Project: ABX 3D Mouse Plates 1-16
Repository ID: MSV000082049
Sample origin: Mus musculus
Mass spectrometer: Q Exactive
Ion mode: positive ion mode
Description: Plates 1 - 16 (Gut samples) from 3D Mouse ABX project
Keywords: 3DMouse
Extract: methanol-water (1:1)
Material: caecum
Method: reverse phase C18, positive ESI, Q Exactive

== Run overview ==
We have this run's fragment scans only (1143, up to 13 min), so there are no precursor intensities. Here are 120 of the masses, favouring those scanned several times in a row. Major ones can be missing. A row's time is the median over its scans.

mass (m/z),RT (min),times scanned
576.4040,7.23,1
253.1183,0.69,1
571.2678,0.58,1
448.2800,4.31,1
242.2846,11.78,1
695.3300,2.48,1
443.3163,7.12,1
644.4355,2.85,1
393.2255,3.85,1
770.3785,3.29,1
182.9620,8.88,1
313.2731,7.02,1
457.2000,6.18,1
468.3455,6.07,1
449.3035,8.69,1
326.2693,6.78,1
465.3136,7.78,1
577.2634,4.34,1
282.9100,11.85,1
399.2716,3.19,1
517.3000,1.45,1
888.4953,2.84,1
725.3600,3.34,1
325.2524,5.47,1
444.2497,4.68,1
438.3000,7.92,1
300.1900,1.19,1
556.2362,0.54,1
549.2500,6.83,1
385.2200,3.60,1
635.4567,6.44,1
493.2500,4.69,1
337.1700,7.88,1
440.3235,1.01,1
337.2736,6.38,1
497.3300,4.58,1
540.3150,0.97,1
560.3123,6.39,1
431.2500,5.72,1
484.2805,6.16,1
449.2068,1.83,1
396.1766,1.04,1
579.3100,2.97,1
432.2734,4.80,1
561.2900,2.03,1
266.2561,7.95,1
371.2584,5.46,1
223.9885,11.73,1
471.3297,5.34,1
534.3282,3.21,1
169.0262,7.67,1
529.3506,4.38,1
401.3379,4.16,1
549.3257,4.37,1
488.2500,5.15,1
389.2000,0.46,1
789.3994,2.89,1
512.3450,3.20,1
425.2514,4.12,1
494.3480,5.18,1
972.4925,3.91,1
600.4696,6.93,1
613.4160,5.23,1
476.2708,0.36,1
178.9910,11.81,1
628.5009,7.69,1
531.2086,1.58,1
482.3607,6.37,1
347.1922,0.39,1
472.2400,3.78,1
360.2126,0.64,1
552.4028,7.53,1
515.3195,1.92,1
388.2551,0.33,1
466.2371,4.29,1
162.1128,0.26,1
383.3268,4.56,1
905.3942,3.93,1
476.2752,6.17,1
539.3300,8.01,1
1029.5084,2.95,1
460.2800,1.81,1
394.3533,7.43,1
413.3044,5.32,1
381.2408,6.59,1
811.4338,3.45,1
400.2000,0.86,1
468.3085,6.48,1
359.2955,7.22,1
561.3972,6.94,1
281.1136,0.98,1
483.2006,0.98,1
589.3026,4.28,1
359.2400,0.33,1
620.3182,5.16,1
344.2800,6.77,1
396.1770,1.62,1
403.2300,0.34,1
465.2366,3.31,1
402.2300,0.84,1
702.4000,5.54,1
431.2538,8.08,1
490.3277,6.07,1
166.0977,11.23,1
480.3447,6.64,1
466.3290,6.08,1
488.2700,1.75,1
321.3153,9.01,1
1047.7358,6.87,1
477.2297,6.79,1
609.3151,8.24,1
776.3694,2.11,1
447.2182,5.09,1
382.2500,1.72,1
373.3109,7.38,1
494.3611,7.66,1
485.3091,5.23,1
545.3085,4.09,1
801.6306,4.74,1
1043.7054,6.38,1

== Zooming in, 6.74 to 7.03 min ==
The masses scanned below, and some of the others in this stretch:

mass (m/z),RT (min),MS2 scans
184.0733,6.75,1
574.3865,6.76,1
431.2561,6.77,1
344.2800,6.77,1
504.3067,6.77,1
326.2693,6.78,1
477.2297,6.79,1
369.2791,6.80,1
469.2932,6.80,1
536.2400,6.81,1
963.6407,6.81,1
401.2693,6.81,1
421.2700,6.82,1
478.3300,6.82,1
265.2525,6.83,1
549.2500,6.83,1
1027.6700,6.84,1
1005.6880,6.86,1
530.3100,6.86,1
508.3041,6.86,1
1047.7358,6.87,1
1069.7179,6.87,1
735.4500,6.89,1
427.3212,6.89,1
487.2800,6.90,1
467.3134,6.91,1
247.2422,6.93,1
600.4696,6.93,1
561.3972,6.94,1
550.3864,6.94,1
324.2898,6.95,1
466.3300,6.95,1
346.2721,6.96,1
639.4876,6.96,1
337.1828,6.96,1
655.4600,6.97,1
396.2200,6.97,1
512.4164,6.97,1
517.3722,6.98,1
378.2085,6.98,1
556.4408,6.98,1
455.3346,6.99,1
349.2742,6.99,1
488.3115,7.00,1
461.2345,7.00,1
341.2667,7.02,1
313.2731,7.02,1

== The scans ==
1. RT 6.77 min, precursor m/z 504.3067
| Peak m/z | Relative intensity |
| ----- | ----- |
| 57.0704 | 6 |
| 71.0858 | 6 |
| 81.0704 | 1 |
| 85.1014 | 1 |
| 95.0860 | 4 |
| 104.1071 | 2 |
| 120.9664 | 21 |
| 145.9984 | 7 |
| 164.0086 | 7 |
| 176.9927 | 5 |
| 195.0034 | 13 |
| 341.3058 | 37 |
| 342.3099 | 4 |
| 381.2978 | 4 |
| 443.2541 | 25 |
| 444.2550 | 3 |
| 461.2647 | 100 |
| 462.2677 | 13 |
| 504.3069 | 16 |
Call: LPE 18:0, C23H48NO7P, [M+Na]+ (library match). Branching and the place of the chain on the backbone are not determined. Belongs to lysophosphatidylethanolamine.

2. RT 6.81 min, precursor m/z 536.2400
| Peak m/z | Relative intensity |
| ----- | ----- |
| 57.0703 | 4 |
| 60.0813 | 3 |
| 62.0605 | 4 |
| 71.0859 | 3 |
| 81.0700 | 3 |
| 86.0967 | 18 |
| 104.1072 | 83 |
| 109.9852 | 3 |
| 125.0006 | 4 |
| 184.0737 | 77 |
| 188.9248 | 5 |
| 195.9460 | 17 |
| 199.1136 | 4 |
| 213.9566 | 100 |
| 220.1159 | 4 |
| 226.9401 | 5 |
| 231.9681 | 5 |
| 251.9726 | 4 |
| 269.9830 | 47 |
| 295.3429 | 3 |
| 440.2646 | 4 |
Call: Low-mass fragments fit 104.1072 C5H14NO+, 86.0967 C5H12N+. Commonly read as 104.1072 (choline), though other structures fit.

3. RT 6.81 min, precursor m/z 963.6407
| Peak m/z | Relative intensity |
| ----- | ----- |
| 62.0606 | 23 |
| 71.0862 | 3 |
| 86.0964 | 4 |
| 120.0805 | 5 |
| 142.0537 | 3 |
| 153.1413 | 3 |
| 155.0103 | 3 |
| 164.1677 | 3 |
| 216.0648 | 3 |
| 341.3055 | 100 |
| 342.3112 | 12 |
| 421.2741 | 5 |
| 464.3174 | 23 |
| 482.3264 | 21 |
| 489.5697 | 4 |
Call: Appears at about the same time as scan 1, and the two masses fit one molecule, C23H48NO7P, as [M+Na]+ there and [2M+H]+ here. So this ion is probably C46H97N2O14P2+.

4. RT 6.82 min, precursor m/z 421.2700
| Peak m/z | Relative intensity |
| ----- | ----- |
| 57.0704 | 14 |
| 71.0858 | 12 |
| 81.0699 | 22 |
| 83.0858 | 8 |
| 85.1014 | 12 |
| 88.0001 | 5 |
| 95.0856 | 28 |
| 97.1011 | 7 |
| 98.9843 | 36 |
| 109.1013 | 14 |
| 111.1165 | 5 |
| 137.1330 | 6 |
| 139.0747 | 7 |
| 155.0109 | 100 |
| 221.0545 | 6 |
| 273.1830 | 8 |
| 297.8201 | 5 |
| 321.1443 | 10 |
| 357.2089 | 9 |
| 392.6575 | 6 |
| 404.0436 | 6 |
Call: Assigned product ions: 155.0109 C3H8O5P+, 109.1013 C8H13+, 98.9843 H4O4P+, 95.0856 C7H11+, 81.0699 C6H9+, 57.0704 C4H9+. Best ion formula, uncertain: C21H42O6P+. (p = 0.74).
Chance of each structure for C21H41O6P [M+H]+: CPA(18:0/0:0), CCCCCCCCCCCCCCCCCC(=O)OCC1COP(=O)(O)O1: 41%; other: 59%

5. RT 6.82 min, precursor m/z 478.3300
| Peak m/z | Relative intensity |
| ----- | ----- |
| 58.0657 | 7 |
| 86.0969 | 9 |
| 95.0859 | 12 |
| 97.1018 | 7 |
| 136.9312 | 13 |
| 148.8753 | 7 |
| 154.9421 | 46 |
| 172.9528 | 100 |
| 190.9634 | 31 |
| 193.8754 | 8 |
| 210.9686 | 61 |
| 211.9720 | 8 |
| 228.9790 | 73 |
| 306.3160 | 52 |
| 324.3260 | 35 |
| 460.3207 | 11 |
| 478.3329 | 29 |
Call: Mass differences fit H2O to 460.3207. Ion formula C24H49NO6P+; adduct and structure open. A better scan would help confirm this.

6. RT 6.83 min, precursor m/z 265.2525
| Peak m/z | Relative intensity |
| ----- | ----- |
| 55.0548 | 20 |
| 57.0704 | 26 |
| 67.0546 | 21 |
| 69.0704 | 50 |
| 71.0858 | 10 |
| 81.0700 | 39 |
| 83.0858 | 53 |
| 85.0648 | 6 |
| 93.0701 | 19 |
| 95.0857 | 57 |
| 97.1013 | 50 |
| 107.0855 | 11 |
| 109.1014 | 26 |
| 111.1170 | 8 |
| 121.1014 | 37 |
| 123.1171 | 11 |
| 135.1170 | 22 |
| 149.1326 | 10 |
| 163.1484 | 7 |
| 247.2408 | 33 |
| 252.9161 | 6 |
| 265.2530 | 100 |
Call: [M+H-H2O]+ of FA 18:1, C18H34O2; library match, given at the level the spectrum supports. (fatty acid)

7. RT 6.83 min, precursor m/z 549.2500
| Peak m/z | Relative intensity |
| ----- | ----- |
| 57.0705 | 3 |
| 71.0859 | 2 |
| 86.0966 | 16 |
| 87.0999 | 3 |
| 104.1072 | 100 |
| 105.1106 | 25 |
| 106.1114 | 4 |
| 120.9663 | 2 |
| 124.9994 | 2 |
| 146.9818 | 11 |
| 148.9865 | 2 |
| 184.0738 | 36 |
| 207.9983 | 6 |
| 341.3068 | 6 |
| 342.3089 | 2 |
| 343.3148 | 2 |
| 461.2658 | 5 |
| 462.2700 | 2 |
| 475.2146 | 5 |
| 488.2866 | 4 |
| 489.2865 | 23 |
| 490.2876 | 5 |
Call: Low-mass fragments fit 104.1072 C5H14NO+, 86.0966 C5H12N+. Commonly read as 104.1072 (choline), though other structures fit.

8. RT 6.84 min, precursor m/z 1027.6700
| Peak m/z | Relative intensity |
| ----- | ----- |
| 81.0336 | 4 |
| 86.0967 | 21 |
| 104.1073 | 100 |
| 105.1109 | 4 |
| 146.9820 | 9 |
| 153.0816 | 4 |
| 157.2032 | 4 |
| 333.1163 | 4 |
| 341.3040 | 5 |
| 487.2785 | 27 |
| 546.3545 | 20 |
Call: Low-mass fragments fit 104.1073 C5H14NO+, 86.0967 C5H12N+. Commonly read as 104.1073 (choline), 86.0967 (leucine or isoleucine immonium), though other structures fit.

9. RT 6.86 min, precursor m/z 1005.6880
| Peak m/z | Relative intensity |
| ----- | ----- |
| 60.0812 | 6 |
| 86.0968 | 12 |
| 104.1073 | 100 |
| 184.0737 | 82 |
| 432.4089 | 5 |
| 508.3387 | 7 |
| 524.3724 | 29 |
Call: Low-mass fragments fit 104.1073 C5H14NO+, 86.0968 C5H12N+, 60.0812 C3H10N+. Commonly read as 104.1073 (choline), though other structures fit.

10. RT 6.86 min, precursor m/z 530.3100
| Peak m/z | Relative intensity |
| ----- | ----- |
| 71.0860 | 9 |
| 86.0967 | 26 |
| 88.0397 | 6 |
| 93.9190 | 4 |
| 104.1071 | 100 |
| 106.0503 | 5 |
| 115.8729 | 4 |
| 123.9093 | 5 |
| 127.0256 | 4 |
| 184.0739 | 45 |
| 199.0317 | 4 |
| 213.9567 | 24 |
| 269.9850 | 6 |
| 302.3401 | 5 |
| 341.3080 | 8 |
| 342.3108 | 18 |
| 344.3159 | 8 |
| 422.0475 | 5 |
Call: Peaks explained: 344.3159 C20H42NO3+, 184.0739 C5H15NO4P+, 104.1071 C5H14NO+, 88.0397 C3H6NO2+, 86.0967 C5H12N+, 71.0860 C5H11+. Best ion formula, uncertain: C23H49NO10P+. (p = 0.66)

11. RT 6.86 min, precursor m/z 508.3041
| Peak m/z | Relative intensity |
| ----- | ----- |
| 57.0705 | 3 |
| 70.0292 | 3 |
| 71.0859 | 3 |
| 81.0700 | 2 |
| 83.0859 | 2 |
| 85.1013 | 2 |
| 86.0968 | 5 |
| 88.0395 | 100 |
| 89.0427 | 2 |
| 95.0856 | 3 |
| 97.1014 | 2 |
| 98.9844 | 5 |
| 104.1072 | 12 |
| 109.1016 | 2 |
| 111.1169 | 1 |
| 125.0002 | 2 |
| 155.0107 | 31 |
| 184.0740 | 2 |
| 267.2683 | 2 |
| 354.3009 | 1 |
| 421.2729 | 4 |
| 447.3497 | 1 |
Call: Best ion formula, uncertain: C24H47NO8P+. (p = 0.81) Likely class: Glycerophospholipids.

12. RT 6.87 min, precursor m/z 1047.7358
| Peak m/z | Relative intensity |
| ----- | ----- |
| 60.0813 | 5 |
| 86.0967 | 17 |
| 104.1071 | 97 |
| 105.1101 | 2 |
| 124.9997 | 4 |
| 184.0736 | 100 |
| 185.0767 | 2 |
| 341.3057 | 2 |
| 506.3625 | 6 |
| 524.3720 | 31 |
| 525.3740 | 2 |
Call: Fragments: 184.0736 C5H15NO4P+, 104.1071 C5H14NO+. Ion formula C52H109N2O14P2+; adduct and structure open. (p = 0.99) Likely class: Glycerophospholipids.

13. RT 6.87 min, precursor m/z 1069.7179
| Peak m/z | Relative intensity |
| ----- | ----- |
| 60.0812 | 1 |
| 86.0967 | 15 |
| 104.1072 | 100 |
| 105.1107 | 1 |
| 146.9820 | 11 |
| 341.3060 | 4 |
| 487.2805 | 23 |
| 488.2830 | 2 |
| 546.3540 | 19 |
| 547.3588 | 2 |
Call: Ion formula C52H108N2NaO14P2+; adduct and structure open. (p = 0.99) Likely class: Glycerophospholipids.

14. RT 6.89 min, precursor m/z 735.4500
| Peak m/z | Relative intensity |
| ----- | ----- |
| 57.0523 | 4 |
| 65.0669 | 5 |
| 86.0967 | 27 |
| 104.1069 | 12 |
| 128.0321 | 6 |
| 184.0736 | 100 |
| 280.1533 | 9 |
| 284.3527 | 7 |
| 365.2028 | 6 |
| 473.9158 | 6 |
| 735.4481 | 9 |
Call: Low-mass fragments fit 104.1069 C5H14NO+, 86.0967 C5H12N+.

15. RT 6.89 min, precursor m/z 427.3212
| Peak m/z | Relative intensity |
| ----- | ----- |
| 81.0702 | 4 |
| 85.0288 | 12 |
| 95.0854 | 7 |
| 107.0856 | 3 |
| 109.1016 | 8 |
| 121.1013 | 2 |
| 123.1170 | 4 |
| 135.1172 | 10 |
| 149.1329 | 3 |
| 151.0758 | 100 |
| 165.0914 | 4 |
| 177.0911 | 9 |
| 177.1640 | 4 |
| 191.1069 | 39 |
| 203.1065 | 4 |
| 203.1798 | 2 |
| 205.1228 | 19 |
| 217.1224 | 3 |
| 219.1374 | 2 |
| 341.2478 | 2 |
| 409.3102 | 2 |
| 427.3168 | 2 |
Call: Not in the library, but it fragments like a known compound (CC(C)=CCCC(C)=CCCC(C)=CCC=C(C)CCc1cc(O)cc(O)c1O) offset by +28.0313 = +C2H4. Likely C28H42O3, observed as [M+H]+. The link is tentative.

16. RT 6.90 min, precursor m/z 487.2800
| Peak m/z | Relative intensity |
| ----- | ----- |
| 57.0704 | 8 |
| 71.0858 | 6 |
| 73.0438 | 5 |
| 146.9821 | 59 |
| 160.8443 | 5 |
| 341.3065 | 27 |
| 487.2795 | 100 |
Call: Likely formula C23H45O7P ([M+Na]+, ion C23H45NaO7P+). (p = 0.87). Likely class: Glycerophospholipids.
Chance of each structure for C23H45O7P [M+Na]+: CCCCCCCCCCCCCCCCCC(=O)OCC(O)COP1(=O)OCCO1 (in silico): 19%; other: 81%

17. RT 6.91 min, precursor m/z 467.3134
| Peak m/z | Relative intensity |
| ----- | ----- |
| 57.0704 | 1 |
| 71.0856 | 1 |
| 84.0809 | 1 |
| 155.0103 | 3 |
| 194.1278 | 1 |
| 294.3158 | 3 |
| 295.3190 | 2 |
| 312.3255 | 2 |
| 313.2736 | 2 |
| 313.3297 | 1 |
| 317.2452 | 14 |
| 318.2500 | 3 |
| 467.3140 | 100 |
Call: Best ion formula, uncertain: C28H44NaO4+. A better scan would help confirm this. (p = 0.75)

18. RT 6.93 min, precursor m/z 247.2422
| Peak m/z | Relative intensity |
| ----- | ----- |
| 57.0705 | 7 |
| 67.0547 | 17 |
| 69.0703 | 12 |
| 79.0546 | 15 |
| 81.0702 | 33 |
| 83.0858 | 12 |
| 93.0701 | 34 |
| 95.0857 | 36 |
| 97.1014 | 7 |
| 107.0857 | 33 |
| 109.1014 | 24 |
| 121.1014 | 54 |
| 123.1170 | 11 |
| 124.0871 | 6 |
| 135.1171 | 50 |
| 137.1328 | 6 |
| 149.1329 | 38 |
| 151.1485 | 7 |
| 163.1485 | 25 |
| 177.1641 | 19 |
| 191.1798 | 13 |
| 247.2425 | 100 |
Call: Fragments: 149.1329 C11H17+, 135.1171 C10H15+, 121.1014 C9H13+. Ion formula C18H31+; adduct and structure open. (p = 1.00)

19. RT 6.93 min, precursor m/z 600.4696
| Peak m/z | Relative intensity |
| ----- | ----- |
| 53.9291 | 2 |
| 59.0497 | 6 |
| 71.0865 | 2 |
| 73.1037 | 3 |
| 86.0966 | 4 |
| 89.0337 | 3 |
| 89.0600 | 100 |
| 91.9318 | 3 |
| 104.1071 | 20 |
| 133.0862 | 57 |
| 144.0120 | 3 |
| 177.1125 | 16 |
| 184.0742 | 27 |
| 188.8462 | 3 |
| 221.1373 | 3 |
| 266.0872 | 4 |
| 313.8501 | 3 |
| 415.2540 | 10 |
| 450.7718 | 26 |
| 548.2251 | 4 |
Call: Fragment formulas: 415.2540 C18H39O10+, 177.1125 C8H17O4+, 133.0862 C6H13O3+, 89.0600 C4H9O2+. [M+NH4]+ of C30H62O10; probably Polidocanol, CCCCCCCCCCCCOCCOCCOCCOCCOCCOCCOCCOCCOCCO or a near isomer. (p = 0.84) Likely class: Organooxygen compounds.

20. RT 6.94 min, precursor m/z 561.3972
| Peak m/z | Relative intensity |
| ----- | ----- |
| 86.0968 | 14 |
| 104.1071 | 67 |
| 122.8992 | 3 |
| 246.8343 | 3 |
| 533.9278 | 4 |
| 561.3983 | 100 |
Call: Low-mass fragments fit 104.1071 C5H14NO+, 86.0968 C5H12N+. Commonly read as 104.1071 (choline), 86.0968 (leucine or isoleucine immonium), though other structures fit.

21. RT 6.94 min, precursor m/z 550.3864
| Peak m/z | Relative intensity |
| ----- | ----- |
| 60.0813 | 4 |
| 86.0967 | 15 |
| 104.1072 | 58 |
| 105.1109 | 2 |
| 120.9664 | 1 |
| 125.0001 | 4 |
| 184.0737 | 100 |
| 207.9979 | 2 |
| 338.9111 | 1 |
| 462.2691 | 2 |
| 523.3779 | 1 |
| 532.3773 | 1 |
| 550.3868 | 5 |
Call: Assigned product ions: 184.0737 C5H15NO4P+, 125.0001 C2H6O4P+, 104.1072 C5H14NO+, 86.0967 C5H12N+. lysophosphatidylcholine; LPC 20:1; C28H56NO7P; [M+H]+. Double-bond position and branching are not determined.

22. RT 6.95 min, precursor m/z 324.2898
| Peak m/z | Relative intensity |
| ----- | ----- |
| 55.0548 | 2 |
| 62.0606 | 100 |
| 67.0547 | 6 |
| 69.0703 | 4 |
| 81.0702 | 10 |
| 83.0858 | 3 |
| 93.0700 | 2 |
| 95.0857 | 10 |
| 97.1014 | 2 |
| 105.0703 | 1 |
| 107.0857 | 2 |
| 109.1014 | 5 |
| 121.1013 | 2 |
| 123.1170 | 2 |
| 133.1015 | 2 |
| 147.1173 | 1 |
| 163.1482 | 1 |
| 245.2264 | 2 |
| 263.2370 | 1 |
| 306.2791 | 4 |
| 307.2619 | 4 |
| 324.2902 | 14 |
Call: Peaks explained: 109.1014 C8H13+, 95.0857 C7H11+, 81.0702 C6H9+, 67.0547 C5H7+, 62.0606 C2H8NO+. [M+H]+ of NAE 18:2, C20H37NO2. (p = 0.99)

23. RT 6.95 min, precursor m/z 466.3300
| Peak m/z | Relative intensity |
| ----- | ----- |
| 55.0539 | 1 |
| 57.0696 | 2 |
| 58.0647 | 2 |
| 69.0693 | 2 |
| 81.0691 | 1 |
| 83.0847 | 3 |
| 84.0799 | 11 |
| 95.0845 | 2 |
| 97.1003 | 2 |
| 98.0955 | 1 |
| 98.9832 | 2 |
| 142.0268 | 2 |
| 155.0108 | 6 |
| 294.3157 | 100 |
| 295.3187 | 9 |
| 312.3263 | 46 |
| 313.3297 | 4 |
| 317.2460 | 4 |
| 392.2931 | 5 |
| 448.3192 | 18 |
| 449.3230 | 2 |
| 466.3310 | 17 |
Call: Likely formula C23H48NO6P ([M+H]+, ion C23H49NO6P+). (p = 0.96) Likely class: Glycerophospholipids.

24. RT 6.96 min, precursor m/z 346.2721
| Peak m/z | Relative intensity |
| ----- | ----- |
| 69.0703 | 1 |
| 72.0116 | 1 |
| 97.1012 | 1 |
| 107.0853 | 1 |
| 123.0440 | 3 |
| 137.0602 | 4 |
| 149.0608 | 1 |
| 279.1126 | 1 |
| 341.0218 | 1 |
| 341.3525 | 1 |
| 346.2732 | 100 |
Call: Elutes with scan 22, and the two masses fit one molecule, C20H37NO2, as [M+H]+ there and [M+Na]+ here. A weak lead: NAE 18:2, C20H37NO2, [M+Na]+. This ion alone may not settle the call. (p = 0.68)

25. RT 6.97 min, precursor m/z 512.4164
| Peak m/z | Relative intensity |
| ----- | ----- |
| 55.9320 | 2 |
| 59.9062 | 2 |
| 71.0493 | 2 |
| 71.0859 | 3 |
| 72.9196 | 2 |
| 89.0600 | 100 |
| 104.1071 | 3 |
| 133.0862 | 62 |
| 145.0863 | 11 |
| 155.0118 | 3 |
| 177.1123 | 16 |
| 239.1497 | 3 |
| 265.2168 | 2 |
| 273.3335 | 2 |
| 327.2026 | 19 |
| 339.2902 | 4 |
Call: Likely formula C26H54O8 ([M+NH4]+, ion C26H58NO8+). (p = 0.95) Likely class: Organooxygen compounds.

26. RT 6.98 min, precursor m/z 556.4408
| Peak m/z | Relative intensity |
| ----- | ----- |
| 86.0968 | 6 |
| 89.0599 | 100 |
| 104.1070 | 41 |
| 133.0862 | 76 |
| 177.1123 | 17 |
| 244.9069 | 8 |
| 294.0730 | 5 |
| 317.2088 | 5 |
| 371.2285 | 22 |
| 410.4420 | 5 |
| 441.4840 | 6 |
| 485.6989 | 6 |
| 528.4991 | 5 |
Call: Ion formula C28H62NO9+; adduct and structure open. (p = 1.00) Likely class: Organooxygen compounds.

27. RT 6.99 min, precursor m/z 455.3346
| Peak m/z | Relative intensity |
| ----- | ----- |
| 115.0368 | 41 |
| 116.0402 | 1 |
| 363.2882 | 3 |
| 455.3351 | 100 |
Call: Assigned product ions: 363.2882 C21H40NaO3+, 115.0368 C3H8NaO3+. Likely formula C24H48O6 ([M+Na]+, ion C24H48NaO6+). (p = 1.00) Likely class: Fatty Acyls.

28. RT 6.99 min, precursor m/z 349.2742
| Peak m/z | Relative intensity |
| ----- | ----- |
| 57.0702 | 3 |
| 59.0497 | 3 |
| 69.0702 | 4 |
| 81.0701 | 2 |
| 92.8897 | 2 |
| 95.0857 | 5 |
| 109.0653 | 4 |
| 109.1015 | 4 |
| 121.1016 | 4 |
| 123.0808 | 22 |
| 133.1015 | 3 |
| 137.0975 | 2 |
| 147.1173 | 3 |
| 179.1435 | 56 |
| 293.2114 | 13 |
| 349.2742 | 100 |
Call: Fragment formulas: 293.2114 C18H29O3+, 179.1435 C12H19O+, 123.0808 C8H11O+, 109.1015 C8H13+, 95.0857 C7H11+, 69.0702 C5H9+. Ion formula C22H37O3+; adduct and structure open. (p = 1.00)

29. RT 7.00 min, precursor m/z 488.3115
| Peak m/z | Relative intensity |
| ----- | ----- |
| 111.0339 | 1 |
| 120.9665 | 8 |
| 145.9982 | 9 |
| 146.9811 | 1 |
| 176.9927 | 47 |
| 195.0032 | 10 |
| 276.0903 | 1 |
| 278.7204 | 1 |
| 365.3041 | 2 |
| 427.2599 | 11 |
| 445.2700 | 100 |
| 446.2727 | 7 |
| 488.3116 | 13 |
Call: Appears at about the same time as scan 23, and the two masses fit one molecule, C23H48NO6P, as [M+H]+ there and [M+Na]+ here. Probably LPE O-18:1, C23H48NO6P, as [M+Na]+. (p = 0.72)

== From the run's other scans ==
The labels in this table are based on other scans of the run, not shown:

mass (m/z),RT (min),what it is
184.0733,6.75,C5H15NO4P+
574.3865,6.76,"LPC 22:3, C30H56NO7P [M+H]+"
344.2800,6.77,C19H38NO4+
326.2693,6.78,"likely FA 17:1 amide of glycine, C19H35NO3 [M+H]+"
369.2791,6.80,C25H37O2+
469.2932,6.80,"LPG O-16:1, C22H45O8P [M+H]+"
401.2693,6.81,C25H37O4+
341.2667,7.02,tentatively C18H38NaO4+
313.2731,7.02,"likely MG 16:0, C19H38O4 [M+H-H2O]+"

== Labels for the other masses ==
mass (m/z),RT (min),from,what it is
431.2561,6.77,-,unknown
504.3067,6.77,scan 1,"putatively LPE 18:0, C23H48NO7P [M+Na]+"
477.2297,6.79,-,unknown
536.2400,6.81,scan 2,unknown
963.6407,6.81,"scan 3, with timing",probably [2M+H]+ of the molecule that gives 504.3067 (putatively LPE 18:0)
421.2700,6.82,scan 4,tentatively C21H42O6P+
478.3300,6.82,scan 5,probably C24H49NO6P+
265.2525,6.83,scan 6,"putatively FA 18:1, C18H34O2 [M+H-H2O]+"
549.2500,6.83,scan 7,unknown
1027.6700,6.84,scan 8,unknown
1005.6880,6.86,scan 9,unknown
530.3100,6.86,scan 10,tentatively C23H49NO10P+
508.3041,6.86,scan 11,tentatively C24H47NO8P+
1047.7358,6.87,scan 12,C52H109N2O14P2+
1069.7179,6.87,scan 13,C52H108N2NaO14P2+
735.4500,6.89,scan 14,unknown
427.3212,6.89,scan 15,probably C28H42O3 [M+H]+
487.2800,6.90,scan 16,probably C23H45O7P [M+Na]+
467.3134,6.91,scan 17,tentatively C28H44NaO4+
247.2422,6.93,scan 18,C18H31+
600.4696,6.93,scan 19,"likely Polidocanol or an isomer, C30H62O10 [M+NH4]+, usually a lab contaminant"
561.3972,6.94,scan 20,unknown
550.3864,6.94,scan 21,"LPC 20:1, C28H56NO7P [M+H]+"
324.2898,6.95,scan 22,"NAE 18:2, C20H37NO2 [M+H]+"
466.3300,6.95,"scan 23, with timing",probably [M+H]+ of the molecule that gives 488.3115 (likely LPE O-18:1)
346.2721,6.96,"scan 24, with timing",probably [M+Na]+ of the molecule that gives 324.2898 (NAE 18:2)
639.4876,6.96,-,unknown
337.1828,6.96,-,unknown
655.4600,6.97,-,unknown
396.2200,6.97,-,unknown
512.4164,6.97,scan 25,probably C26H54O8 [M+NH4]+
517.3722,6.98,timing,probably [M+Na]+ of the molecule that gives 512.4164 (C26H54O8)
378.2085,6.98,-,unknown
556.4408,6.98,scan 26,C28H62NO9+
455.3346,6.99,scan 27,probably C24H48O6 [M+Na]+
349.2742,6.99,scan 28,C22H37O3+
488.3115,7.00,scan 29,"likely LPE O-18:1, C23H48NO6P [M+Na]+"
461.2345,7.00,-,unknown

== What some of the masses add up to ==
- At 6.77 min, 2 masses probably come from one molecule, putatively LPE 18:0 (C23H48NO7P): 504.3067 [M+Na]+ and 963.6407 [2M+H]+.
- At 6.95 min, 2 masses probably come from one molecule, NAE 18:2 (C20H37NO2): 324.2898 [M+H]+ and 346.2721 [M+Na]+.
- At 6.97 min, 2 masses probably come from one molecule, C26H54O8: 512.4164 [M+NH4]+ and 517.3722 [M+Na]+.
- At 7.00 min, 2 masses probably come from one molecule, likely LPE O-18:1 (C23H48NO6P): 488.3115 [M+Na]+ and 466.3300 [M+H]+.